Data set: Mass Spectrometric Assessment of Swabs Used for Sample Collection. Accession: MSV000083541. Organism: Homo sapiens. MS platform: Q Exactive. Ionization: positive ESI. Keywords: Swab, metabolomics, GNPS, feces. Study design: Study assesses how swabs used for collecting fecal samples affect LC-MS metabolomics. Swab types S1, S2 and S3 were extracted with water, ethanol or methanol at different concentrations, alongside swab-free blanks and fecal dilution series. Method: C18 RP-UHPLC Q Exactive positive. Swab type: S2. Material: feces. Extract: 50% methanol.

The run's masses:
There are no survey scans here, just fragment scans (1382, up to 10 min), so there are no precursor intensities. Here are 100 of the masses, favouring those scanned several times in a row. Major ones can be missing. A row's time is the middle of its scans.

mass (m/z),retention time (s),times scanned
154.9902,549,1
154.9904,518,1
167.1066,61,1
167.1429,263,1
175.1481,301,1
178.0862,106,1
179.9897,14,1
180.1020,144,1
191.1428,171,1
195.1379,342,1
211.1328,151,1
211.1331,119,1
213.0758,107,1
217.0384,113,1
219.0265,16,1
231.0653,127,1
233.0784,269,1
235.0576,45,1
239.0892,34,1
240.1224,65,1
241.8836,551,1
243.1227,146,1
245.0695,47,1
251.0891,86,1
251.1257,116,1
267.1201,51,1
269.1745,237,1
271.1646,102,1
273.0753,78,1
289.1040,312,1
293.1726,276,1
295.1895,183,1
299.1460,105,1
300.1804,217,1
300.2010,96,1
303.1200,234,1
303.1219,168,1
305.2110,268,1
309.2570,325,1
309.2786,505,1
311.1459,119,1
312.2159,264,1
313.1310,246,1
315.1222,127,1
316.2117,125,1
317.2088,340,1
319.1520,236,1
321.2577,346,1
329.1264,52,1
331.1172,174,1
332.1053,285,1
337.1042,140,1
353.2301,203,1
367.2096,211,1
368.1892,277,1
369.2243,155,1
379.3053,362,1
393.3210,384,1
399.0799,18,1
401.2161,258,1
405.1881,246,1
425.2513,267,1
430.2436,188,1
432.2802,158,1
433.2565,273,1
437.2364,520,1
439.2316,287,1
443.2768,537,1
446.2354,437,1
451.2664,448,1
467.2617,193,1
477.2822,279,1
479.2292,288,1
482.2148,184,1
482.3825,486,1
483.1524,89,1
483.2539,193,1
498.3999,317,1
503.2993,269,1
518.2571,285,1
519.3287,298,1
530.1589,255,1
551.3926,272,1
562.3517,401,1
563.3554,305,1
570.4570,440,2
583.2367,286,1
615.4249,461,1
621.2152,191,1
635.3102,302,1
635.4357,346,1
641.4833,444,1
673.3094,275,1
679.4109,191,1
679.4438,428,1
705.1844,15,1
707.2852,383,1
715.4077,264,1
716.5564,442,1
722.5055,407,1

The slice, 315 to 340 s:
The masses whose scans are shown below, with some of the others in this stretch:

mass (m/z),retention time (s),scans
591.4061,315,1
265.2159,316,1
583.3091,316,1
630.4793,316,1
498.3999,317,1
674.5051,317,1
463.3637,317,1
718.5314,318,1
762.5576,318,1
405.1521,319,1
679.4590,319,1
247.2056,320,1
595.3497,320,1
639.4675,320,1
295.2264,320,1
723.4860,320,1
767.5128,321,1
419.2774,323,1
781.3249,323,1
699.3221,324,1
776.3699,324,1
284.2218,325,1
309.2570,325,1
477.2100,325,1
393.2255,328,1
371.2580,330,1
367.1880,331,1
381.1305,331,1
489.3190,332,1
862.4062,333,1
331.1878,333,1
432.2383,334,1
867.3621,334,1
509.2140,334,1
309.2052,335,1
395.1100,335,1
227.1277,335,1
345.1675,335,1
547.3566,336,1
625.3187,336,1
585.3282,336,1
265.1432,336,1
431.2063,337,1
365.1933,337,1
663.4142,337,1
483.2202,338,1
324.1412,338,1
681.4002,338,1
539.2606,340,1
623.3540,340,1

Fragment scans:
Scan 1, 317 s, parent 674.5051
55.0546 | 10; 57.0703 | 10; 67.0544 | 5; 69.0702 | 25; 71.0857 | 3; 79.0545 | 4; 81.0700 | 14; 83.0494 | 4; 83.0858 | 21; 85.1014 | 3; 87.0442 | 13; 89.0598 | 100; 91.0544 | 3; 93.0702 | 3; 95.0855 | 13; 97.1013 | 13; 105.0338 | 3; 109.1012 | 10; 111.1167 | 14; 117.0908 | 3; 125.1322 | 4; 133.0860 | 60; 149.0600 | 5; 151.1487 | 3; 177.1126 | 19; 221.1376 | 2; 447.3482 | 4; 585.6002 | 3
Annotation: [M+NH4]+ of C33H68O12; a weak lead is CCCCCCCCCCCOCCOCCOCCOCCOCCOCCOCCOCCOCCOCCOCCO or something close to it.
Assigned peaks: 177.1126 = C8H17O4+; 149.0600 = C9H9O2+; 133.0860 = C6H13O3+; 111.1167 = C8H15+; 109.1012 = C8H13+; 97.1013 = C7H13+; 95.0855 = C7H11+; 89.0598 = C4H9O2+; 87.0442 = C4H7O2+; 83.0858 = C6H11+; 81.0700 = C6H9+; 69.0702 = C5H9+; 67.0544 = C5H7+; 57.0703 = C4H9+; 55.0546 = C4H7+

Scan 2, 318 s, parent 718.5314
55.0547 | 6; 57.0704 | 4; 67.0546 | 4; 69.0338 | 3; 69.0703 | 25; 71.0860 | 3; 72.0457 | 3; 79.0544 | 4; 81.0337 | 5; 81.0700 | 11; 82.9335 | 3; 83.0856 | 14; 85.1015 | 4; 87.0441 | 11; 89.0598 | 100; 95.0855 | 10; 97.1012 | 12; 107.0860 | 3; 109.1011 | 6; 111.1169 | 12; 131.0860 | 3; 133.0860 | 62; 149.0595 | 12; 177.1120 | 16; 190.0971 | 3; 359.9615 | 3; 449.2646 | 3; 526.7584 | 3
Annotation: [M+NH4]+ of C35H72O13; a weak lead is CCCCCCCCCCCOCCOCCOCCOCCOCCOCCOCCOCCOCCOCCOCCOCCO or something close to it.
Possible structures for C35H72O13 [M+NH4]+ (probability): CCCCCCCCCCCOCCOCCOCCOCCOCCOCCOCCOCCOCCOCCOCCOCCO (0.24); other (0.76)
Assigned peaks: 177.1120 = C8H17O4+; 149.0595 = C9H9O2+; 133.0860 = C6H13O3+; 111.1169 = C8H15+; 109.1011 = C8H13+; 97.1012 = C7H13+; 95.0855 = C7H11+; 89.0598 = C4H9O2+; 87.0441 = C4H7O2+; 85.1015 = C6H13+; 83.0856 = C6H11+; 81.0700 = C6H9+; 81.0337 = C5H5O+; 79.0544 = C6H7+; 69.0703 = C5H9+; 67.0546 = C5H7+; 55.0547 = C4H7+

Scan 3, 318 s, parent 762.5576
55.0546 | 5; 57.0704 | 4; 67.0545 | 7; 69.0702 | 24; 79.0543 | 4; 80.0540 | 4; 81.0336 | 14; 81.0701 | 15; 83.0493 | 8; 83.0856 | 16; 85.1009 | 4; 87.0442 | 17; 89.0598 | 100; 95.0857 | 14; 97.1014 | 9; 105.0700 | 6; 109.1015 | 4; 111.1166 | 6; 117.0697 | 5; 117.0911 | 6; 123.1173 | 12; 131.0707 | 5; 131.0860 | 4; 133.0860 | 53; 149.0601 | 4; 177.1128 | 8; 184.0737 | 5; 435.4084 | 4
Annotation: Best ion formula, uncertain: C37H80NO14+.
Assigned peaks: 177.1128 = C8H17O4+; 133.0860 = C6H13O3+; 131.0860 = C10H11+; 131.0707 = C6H11O3+; 123.1173 = C9H15+; 117.0911 = C6H13O2+; 117.0697 = C9H9+; 111.1166 = C8H15+; 109.1015 = C8H13+; 105.0700 = C8H9+; 97.1014 = C7H13+; 95.0857 = C7H11+; 89.0598 = C4H9O2+; 87.0442 = C4H7O2+; 85.1009 = C6H13+; 83.0856 = C6H11+; 83.0493 = C5H7O+; 81.0701 = C6H9+; 81.0336 = C5H5O+; 79.0543 = C6H7+; 69.0702 = C5H9+; 67.0545 = C5H7+; 57.0704 = C4H9+; 55.0546 = C4H7+

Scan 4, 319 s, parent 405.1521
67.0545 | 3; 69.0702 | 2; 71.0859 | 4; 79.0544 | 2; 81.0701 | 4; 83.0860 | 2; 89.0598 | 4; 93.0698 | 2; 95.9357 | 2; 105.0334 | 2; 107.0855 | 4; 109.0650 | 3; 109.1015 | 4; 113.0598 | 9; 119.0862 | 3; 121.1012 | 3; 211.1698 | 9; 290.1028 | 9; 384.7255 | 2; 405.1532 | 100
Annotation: Best ion formula, uncertain: C19H26NaO8+.
Assigned peaks: 405.1532 = C19H26NaO8+ precursor; 211.1698 = C13H23O2+; 121.1012 = C9H13+; 119.0862 = C9H11+; 113.0598 = C6H9O2+; 109.1015 = C8H13+; 109.0650 = C7H9O+; 107.0855 = C8H11+; 105.0334 = C7H5O+; 93.0698 = C7H9+; 89.0598 = C4H9O2+; 83.0860 = C6H11+; 81.0701 = C6H9+; 79.0544 = C6H7+; 71.0859 = C5H11+; 69.0702 = C5H9+; 67.0545 = C5H7+

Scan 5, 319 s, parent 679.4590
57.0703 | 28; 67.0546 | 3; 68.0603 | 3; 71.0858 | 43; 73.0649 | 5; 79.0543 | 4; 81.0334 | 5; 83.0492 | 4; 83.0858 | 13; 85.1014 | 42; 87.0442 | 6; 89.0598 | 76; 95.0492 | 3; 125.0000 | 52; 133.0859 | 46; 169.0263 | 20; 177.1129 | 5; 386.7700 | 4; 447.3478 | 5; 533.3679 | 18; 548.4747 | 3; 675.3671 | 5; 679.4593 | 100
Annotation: Elutes with scan 1, and the two masses fit one molecule, C33H68O12, as [M+NH4]+ there and [M+Na]+ here. The ion is then C33H68NaO12+.
Assigned peaks: 679.4593 = C33H68NaO12+ precursor; 533.3679 = C26H54NaO9+; 177.1129 = C8H17O4+; 133.0859 = C6H13O3+; 95.0492 = C6H7O+; 89.0598 = C4H9O2+; 87.0442 = C4H7O2+; 85.1014 = C6H13+; 83.0858 = C6H11+; 83.0492 = C5H7O+; 81.0334 = C5H5O+; 79.0543 = C6H7+; 73.0649 = C4H9O+; 71.0858 = C5H11+; 67.0546 = C5H7+; 57.0703 = C4H9+

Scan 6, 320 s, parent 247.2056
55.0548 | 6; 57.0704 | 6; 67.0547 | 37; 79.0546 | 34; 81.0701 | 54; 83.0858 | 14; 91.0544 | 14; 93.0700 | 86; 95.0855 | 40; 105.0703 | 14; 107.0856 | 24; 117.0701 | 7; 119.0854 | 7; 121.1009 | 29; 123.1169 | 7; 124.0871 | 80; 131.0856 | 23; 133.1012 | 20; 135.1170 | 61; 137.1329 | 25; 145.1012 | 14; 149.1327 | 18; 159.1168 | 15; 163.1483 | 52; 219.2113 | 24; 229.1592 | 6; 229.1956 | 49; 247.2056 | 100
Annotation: The ion is C17H27O+.
Assigned peaks: 247.2056 = C17H27O+ precursor; 229.1956 = C17H25+; 219.2113 = C16H27+; 163.1483 = C12H19+; 159.1168 = C12H15+; 149.1327 = C11H17+; 145.1012 = C11H13+; 137.1329 = C10H17+; 135.1170 = C10H15+; 133.1012 = C10H13+; 131.0856 = C10H11+; 123.1169 = C9H15+; 121.1009 = C9H13+; 119.0854 = C9H11+; 117.0701 = C9H9+; 107.0856 = C8H11+; 105.0703 = C8H9+; 95.0855 = C7H11+; 93.0700 = C7H9+; 91.0544 = C7H7+; 83.0858 = C6H11+; 81.0701 = C6H9+; 79.0546 = C6H7+; 67.0547 = C5H7+; 57.0704 = C4H9+; 55.0548 = C4H7+

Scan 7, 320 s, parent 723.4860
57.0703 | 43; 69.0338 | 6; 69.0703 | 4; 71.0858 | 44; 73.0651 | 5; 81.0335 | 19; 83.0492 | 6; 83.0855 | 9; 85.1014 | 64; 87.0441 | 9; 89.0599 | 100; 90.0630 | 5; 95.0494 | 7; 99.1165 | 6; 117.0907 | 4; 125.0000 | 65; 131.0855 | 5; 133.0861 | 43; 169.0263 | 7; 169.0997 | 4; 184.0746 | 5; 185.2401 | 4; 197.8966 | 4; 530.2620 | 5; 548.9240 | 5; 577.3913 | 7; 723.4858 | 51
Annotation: Appears at about the same time as scan 2, and together they fit one molecule, C35H72O13, as [M+NH4]+ there and [M+Na]+ here. [M+Na]+ of C35H72O13; a weak lead is CCCCCCCCCCCOCCOCCOCCOCCOCCOCCOCCOCCOCCOCCOCCOCCO or something close to it. This ion alone may not settle the call.
Assigned peaks: 723.4858 = C35H72NaO13+ precursor; 577.3913 = C28H58NaO10+; 133.0861 = C6H13O3+; 131.0855 = C10H11+; 117.0907 = C6H13O2+; 99.1165 = C7H15+; 95.0494 = C6H7O+; 89.0599 = C4H9O2+; 87.0441 = C4H7O2+; 85.1014 = C6H13+; 83.0855 = C6H11+; 83.0492 = C5H7O+; 81.0335 = C5H5O+; 73.0651 = C4H9O+; 71.0858 = C5H11+; 69.0703 = C5H9+; 69.0338 = C4H5O+; 57.0703 = C4H9+

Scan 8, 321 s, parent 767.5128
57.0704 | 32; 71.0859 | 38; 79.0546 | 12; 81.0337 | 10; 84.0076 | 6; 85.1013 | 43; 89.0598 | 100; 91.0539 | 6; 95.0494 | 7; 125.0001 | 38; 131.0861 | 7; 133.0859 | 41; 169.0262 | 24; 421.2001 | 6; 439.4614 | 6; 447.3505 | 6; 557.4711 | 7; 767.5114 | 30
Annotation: Low-mass fragments fit 133.0859 C6H13O3+, 131.0861 C10H11+, 95.0494 C6H7O+, 91.0539 C7H7+, 89.0598 C4H9O2+, 85.1013 C6H13+, 84.0076 C3H2NO2+, 81.0337 C5H5O+, 79.0546 C6H7+, 71.0859 C5H11+, 57.0704 C4H9+. No formula scored well. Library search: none.

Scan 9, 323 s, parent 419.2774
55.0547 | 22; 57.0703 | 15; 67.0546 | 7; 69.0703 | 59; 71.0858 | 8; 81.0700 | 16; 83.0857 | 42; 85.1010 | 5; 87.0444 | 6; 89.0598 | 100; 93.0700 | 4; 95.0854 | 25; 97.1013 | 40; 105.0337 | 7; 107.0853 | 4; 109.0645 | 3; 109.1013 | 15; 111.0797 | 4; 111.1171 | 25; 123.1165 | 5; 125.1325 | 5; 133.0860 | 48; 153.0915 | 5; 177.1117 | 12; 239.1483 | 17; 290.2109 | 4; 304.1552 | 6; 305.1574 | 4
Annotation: Low-mass fragments fit 133.0860 C6H13O3+, 111.1171 C8H15+, 109.1013 C8H13+, 97.1013 C7H13+, 95.0854 C7H11+, 89.0598 C4H9O2+, 87.0444 C4H7O2+, 83.0857 C6H11+, 81.0700 C6H9+, 71.0858 C5H11+, 69.0703 C5H9+, 67.0546 C5H7+, 57.0703 C4H9+, 55.0547 C4H7+. Formula candidates: C25H39O5+ 0.50. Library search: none.

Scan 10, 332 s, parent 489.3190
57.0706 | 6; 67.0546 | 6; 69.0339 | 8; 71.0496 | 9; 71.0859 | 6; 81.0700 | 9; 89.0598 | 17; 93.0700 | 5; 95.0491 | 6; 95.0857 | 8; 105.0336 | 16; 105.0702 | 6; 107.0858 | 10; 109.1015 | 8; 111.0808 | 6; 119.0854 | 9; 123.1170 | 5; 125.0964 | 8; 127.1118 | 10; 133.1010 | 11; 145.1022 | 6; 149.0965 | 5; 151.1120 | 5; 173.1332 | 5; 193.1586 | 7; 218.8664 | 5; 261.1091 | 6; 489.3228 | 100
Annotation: Low-mass fragments fit 173.1332 C13H17+, 151.1120 C10H15O+, 149.0965 C10H13O+, 133.1010 C10H13+, 127.1118 C8H15O+, 125.0964 C8H13O+, 123.1170 C9H15+, 119.0854 C9H11+, 111.0808 C7H11O+, 109.1015 C8H13+, 107.0858 C8H11+, 105.0702 C8H9+, 95.0857 C7H11+, 95.0491 C6H7O+, 93.0700 C7H9+, 89.0598 C4H9O2+, 81.0700 C6H9+, 71.0859 C5H11+, 71.0496 C4H7O+, 69.0339 C4H5O+, 67.0546 C5H7+, 57.0706 C4H9+. No formula scored well. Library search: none.

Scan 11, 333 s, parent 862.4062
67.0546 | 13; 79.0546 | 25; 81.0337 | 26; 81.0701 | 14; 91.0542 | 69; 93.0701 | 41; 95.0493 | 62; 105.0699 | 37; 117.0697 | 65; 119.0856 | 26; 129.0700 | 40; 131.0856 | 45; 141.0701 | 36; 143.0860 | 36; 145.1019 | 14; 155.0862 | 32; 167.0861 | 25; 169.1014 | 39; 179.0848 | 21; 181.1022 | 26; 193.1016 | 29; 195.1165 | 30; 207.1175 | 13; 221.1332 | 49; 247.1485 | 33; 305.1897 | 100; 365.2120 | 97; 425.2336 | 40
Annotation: Low-mass fragments fit 169.1014 C13H13+, 155.0862 C12H11+, 145.1019 C11H13+, 143.0860 C11H11+, 141.0701 C11H9+, 131.0856 C10H11+, 129.0700 C10H9+, 119.0856 C9H11+, 117.0697 C9H9+, 105.0699 C8H9+, 95.0493 C6H7O+, 93.0701 C7H9+, 91.0542 C7H7+, 81.0701 C6H9+, 81.0337 C5H5O+, 79.0546 C6H7+, 67.0546 C5H7+. No formula scored well. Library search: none.

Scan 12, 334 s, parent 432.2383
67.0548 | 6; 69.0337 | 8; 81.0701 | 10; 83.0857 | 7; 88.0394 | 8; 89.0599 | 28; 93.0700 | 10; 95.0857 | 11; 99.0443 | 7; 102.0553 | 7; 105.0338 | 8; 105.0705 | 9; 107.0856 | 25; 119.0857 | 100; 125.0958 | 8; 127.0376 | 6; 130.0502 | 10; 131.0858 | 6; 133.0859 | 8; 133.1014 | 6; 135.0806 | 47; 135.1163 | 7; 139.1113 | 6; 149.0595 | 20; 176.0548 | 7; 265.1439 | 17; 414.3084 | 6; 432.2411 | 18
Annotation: [M+NH4]+ of C24H30O6; probably Eplerenone, COC(=O)C1CC2=CC(=O)CCC2(C)C23OC2CC2(C)C(CCC24CCC(=O)O4)C13 or a near isomer. This ion alone may not settle the call.
Assigned peaks: 432.2411 = C24H34NO6+ precursor; 265.1439 = C15H21O4+; 176.0548 = C6H10NO5+; 149.0595 = C9H9O2+; 139.1113 = C9H15O+; 135.1163 = C10H15+; 135.0806 = C9H11O+; 133.1014 = C10H13+; 131.0858 = C10H11+; 125.0958 = C8H13O+; 119.0857 = C9H11+; 107.0856 = C8H11+; 105.0705 = C8H9+; 105.0338 = C7H5O+; 99.0443 = C5H7O2+; 95.0857 = C7H11+; 93.0700 = C7H9+; 83.0857 = C6H11+; 81.0701 = C6H9+; 69.0337 = C4H5O+; 67.0548 = C5H7+

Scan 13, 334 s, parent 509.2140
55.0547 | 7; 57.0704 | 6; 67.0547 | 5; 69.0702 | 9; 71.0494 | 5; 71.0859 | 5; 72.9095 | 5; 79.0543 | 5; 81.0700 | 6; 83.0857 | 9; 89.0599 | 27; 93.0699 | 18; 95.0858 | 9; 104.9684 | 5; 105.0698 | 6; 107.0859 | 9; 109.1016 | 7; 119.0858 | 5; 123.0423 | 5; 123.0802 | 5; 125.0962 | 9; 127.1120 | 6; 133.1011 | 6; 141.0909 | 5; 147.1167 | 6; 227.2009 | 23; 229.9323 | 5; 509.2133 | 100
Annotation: Low-mass fragments fit 147.1167 C11H15+, 141.0909 C8H13O2+, 133.1011 C10H13+, 127.1120 C8H15O+, 125.0962 C8H13O+, 119.0858 C9H11+, 109.1016 C8H13+, 107.0859 C8H11+, 105.0698 C8H9+, 95.0858 C7H11+, 93.0699 C7H9+, 89.0599 C4H9O2+, 83.0857 C6H11+, 81.0700 C6H9+, 79.0543 C6H7+, 71.0859 C5H11+, 71.0494 C4H7O+, 69.0702 C5H9+, 67.0547 C5H7+, 57.0704 C4H9+, 55.0547 C4H7+. Formula candidates: C22H38O11P+ 0.37; C27H34NaO8+ 0.28. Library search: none. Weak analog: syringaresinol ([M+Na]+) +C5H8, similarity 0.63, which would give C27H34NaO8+.

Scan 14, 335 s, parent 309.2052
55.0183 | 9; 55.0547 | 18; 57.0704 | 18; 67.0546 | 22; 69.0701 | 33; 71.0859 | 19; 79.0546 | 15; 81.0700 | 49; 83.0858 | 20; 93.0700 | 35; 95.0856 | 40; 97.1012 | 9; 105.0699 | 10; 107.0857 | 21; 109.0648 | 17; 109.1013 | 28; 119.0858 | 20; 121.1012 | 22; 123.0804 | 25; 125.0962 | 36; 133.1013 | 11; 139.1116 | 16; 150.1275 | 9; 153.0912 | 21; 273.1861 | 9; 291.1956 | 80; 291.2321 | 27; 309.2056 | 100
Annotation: A weak lead: FA 18:4;O2, C18H28O4, [M+H]+.
Assigned peaks: 309.2056 = C18H29O4+ precursor; 291.1956 = C18H27O3+; 273.1861 = C18H25O2+; 153.0912 = C9H13O2+; 139.1116 = C9H15O+; 133.1013 = C10H13+; 125.0962 = C8H13O+; 123.0804 = C8H11O+; 121.1012 = C9H13+; 119.0858 = C9H11+; 109.1013 = C8H13+; 109.0648 = C7H9O+; 107.0857 = C8H11+; 105.0699 = C8H9+; 97.1012 = C7H13+; 95.0856 = C7H11+; 93.0700 = C7H9+; 83.0858 = C6H11+; 81.0700 = C6H9+; 79.0546 = C6H7+; 71.0859 = C5H11+; 69.0701 = C5H9+; 67.0546 = C5H7+; 57.0704 = C4H9+; 55.0547 = C4H7+; 55.0183 = C3H3O+

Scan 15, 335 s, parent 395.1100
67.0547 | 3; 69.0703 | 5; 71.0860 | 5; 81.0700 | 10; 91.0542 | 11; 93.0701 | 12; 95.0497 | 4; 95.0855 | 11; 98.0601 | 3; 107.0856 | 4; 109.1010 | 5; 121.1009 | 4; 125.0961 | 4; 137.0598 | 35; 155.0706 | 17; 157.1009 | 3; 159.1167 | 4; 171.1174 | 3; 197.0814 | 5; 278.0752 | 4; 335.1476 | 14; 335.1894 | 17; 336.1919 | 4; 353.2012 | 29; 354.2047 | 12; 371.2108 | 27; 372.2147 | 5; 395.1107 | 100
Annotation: Best ion formula, uncertain: C20H20NaO7+.
Assigned peaks: 395.1107 = C20H20NaO7+ precursor; 278.0752 = C12H15NaO6+•; 197.0814 = C10H13O4+; 171.1174 = C13H15+; 159.1167 = C12H15+; 157.1009 = C12H13+; 155.0706 = C8H11O3+; 137.0598 = C8H9O2+; 125.0961 = C8H13O+; 121.1009 = C9H13+; 109.1010 = C8H13+; 107.0856 = C8H11+; 95.0855 = C7H11+; 95.0497 = C6H7O+; 93.0701 = C7H9+; 91.0542 = C7H7+; 81.0700 = C6H9+; 71.0860 = C5H11+; 69.0703 = C5H9+; 67.0547 = C5H7+

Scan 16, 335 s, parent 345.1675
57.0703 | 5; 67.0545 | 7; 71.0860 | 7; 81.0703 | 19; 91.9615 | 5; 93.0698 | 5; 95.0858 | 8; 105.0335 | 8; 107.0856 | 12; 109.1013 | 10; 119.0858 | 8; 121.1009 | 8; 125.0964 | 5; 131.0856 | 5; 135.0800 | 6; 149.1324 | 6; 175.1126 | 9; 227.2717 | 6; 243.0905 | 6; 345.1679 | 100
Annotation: Likely formula C18H26O5 ([M+Na]+, ion C18H26NaO5+). A better scan would help confirm this.
Possible structures for C18H26O5 [M+Na]+ (probability): Zeranol, CC1CCCC(O)CCCCCc2cc(O)cc(O)c2C(=O)O1 (0.25); other (0.75)
Assigned peaks: 345.1679 = C18H26NaO5+ precursor; 175.1126 = C12H15O+; 149.1324 = C11H17+; 135.0800 = C9H11O+; 131.0856 = C10H11+; 125.0964 = C8H13O+; 121.1009 = C9H13+; 119.0858 = C9H11+; 109.1013 = C8H13+; 107.0856 = C8H11+; 105.0335 = C7H5O+; 95.0858 = C7H11+; 93.0698 = C7H9+; 81.0703 = C6H9+; 71.0860 = C5H11+; 67.0545 = C5H7+; 57.0703 = C4H9+

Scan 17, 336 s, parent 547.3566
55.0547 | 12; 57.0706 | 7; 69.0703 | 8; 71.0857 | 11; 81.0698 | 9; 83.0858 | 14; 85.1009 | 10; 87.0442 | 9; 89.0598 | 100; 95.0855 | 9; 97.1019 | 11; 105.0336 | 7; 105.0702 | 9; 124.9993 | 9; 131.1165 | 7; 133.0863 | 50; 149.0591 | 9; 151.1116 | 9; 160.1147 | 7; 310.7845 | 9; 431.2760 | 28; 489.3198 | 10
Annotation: Best ion formula, uncertain: C30H52NaO7+.
Assigned peaks: 431.2760 = C24H40NaO5+; 151.1116 = C10H15O+; 149.0591 = C9H9O2+; 105.0702 = C8H9+; 105.0336 = C7H5O+; 97.1019 = C7H13+; 95.0855 = C7H11+; 87.0442 = C4H7O2+; 85.1009 = C6H13+; 83.0858 = C6H11+; 81.0698 = C6H9+; 71.0857 = C5H11+; 69.0703 = C5H9+; 57.0706 = C4H9+; 55.0547 = C4H7+

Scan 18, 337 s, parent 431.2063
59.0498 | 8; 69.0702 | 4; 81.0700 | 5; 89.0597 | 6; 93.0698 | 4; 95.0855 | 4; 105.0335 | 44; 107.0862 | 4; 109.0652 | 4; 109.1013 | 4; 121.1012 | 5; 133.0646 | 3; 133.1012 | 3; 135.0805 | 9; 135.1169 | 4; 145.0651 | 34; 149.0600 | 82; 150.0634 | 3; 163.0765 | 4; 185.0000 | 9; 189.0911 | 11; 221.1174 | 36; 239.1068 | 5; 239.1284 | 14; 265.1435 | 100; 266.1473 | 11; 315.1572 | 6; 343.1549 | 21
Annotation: Best ion formula, uncertain: C24H31O7+. A better scan would help confirm this.
Assigned peaks: 343.1549 = C20H23O5+; 265.1435 = C15H21O4+; 239.1284 = C13H19O4+; 239.1068 = C16H15O2+; 221.1174 = C13H17O3+; 189.0911 = C12H13O2+; 163.0765 = C10H11O2+; 149.0600 = C9H9O2+; 145.0651 = C10H9O+; 135.1169 = C10H15+; 135.0805 = C9H11O+; 121.1012 = C9H13+; 109.0652 = C7H9O+; 105.0335 = C7H5O+; 93.0698 = C7H9+; 81.0700 = C6H9+; 59.0498 = C3H7O+

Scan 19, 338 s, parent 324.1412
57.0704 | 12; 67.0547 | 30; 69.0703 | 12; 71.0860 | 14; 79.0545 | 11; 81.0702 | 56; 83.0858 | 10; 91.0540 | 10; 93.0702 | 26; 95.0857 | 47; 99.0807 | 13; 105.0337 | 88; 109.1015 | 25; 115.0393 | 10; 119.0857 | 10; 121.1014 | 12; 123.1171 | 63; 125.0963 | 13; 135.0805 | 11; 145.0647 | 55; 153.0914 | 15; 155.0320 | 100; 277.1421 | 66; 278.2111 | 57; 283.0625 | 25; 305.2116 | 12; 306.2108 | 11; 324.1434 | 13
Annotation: Likely formula C14H23NO6 ([M+Na]+, ion C14H23NNaO6+).
Assigned peaks: 324.1434 = C14H23NNaO6+ precursor; 155.0320 = C5H8NaO4+; 153.0914 = C9H13O2+; 145.0647 = C10H9O+; 135.0805 = C9H11O+; 125.0963 = C8H13O+; 123.1171 = C9H15+; 121.1014 = C9H13+; 119.0857 = C9H11+; 115.0393 = C5H7O3+; 109.1015 = C8H13+; 105.0337 = C7H5O+; 99.0807 = C6H11O+; 95.0857 = C7H11+; 93.0702 = C7H9+; 91.0540 = C7H7+; 83.0858 = C6H11+; 81.0702 = C6H9+; 79.0545 = C6H7+; 71.0860 = C5H11+; 69.0703 = C5H9+; 67.0547 = C5H7+; 57.0704 = C4H9+

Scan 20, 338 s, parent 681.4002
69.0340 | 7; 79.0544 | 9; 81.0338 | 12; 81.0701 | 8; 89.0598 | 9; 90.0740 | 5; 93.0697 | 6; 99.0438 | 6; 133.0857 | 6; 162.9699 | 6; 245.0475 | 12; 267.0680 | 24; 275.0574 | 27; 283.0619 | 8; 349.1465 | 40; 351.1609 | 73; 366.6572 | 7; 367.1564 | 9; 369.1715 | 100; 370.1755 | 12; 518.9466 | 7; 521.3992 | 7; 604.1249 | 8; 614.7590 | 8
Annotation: Low-mass fragments fit 93.0697 C7H9+, 89.0598 C4H9O2+, 81.0701 C6H9+, 81.0338 C5H5O+, 79.0544 C6H7+, 69.0340 C4H5O+. No formula scored well. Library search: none.

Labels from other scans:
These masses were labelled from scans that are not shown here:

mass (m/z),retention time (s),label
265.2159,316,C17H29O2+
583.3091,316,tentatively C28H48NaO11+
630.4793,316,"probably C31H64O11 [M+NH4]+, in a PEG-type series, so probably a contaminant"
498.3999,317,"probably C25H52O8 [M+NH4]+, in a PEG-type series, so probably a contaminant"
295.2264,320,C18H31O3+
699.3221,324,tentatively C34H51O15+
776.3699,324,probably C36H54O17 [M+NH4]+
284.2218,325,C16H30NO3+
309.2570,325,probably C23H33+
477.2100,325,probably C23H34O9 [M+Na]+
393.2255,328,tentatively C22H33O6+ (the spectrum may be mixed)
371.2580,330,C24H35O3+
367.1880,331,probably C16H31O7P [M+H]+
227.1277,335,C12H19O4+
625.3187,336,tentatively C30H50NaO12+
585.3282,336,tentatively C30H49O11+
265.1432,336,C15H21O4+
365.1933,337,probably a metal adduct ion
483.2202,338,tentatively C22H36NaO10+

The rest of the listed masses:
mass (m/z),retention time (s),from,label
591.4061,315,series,"likely an ethoxylated polymer, in a series with steps of C2H4O"
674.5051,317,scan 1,"tentatively CCCCCCCCCCCOCCOCCOCCOCCOCCOCCOCCOCCOCCOCCOCCO or an isomer, C33H68O12 [M+NH4]+, usually a lab contaminant"
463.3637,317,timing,"probably [M+H-H2O]+ of the molecule that gives 498.3999 (C25H52O8), in a PEG-type series, so probably a contaminant"
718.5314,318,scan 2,"tentatively CCCCCCCCCCCOCCOCCOCCOCCOCCOCCOCCOCCOCCOCCOCCOCCO or an isomer, C35H72O13 [M+NH4]+, usually a lab contaminant"
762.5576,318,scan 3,"tentatively C37H80NO14+, in a PEG-type series, so probably a contaminant"
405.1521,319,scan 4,tentatively C19H26NaO8+
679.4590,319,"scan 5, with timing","probably [M+Na]+ of the molecule that gives 674.5051 (C33H68O12), usually a lab contaminant"
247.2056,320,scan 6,C17H27O+
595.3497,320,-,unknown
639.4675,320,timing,"probably [M+H-H2O]+ of the molecule that gives 674.5051 (C33H68O12), usually a lab contaminant"
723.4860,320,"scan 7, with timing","probably [M+Na]+ of the molecule that gives 718.5314 (C35H72O13), usually a lab contaminant"
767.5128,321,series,"likely an ethoxylated polymer, in a series with steps of C2H4O"
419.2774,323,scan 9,unknown
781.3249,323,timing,probably [M+Na]+ of the molecule that gives 776.3699 (C36H54O17)
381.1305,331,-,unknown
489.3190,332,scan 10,unknown
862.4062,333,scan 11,unknown
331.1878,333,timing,probably [M+Na]+ of the molecule that gives 309.2052 (tentatively FA 18:4;O2)
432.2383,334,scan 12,"likely Eplerenone or an isomer, C24H30O6 [M+NH4]+"
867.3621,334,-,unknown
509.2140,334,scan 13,unknown
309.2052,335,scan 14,"tentatively FA 18:4;O2, C18H28O4 [M+H]+"
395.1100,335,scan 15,tentatively C20H20NaO7+
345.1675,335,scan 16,probably C18H26O5 [M+Na]+
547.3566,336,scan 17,tentatively C30H52NaO7+
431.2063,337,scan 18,tentatively C24H31O7+
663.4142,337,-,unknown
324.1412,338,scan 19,probably C14H23NO6 [M+Na]+
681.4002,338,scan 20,unknown
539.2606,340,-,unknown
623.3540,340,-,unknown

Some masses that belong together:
- At 317 s, 2 masses probably come from one molecule, C25H52O8, in a PEG-type series, so probably a contaminant: 498.3999 [M+NH4]+ and 463.3637 [M+H-H2O]+.
- At 317 s, 3 masses probably come from one molecule, tentatively CCCCCCCCCCCOCCOCCOCCOCCOCCOCCOCCOCCOCCOCCOCCO or an isomer (C33H68O12), usually a lab contaminant: 674.5051 [M+NH4]+, 679.4590 [M+Na]+ and 639.4675 [M+H-H2O]+.
- At 318 s, 2 masses probably come from one molecule, tentatively CCCCCCCCCCCOCCOCCOCCOCCOCCOCCOCCOCCOCCOCCOCCOCCO or an isomer (C35H72O13), usually a lab contaminant: 718.5314 [M+NH4]+ and 723.4860 [M+Na]+.
- At 324 s, 2 masses probably come from one molecule, C36H54O17: 776.3699 [M+NH4]+ and 781.3249 [M+Na]+.
- At 335 s, 2 masses probably come from one molecule, tentatively FA 18:4;O2 (C18H28O4): 309.2052 [M+H]+ and 331.1878 [M+Na]+.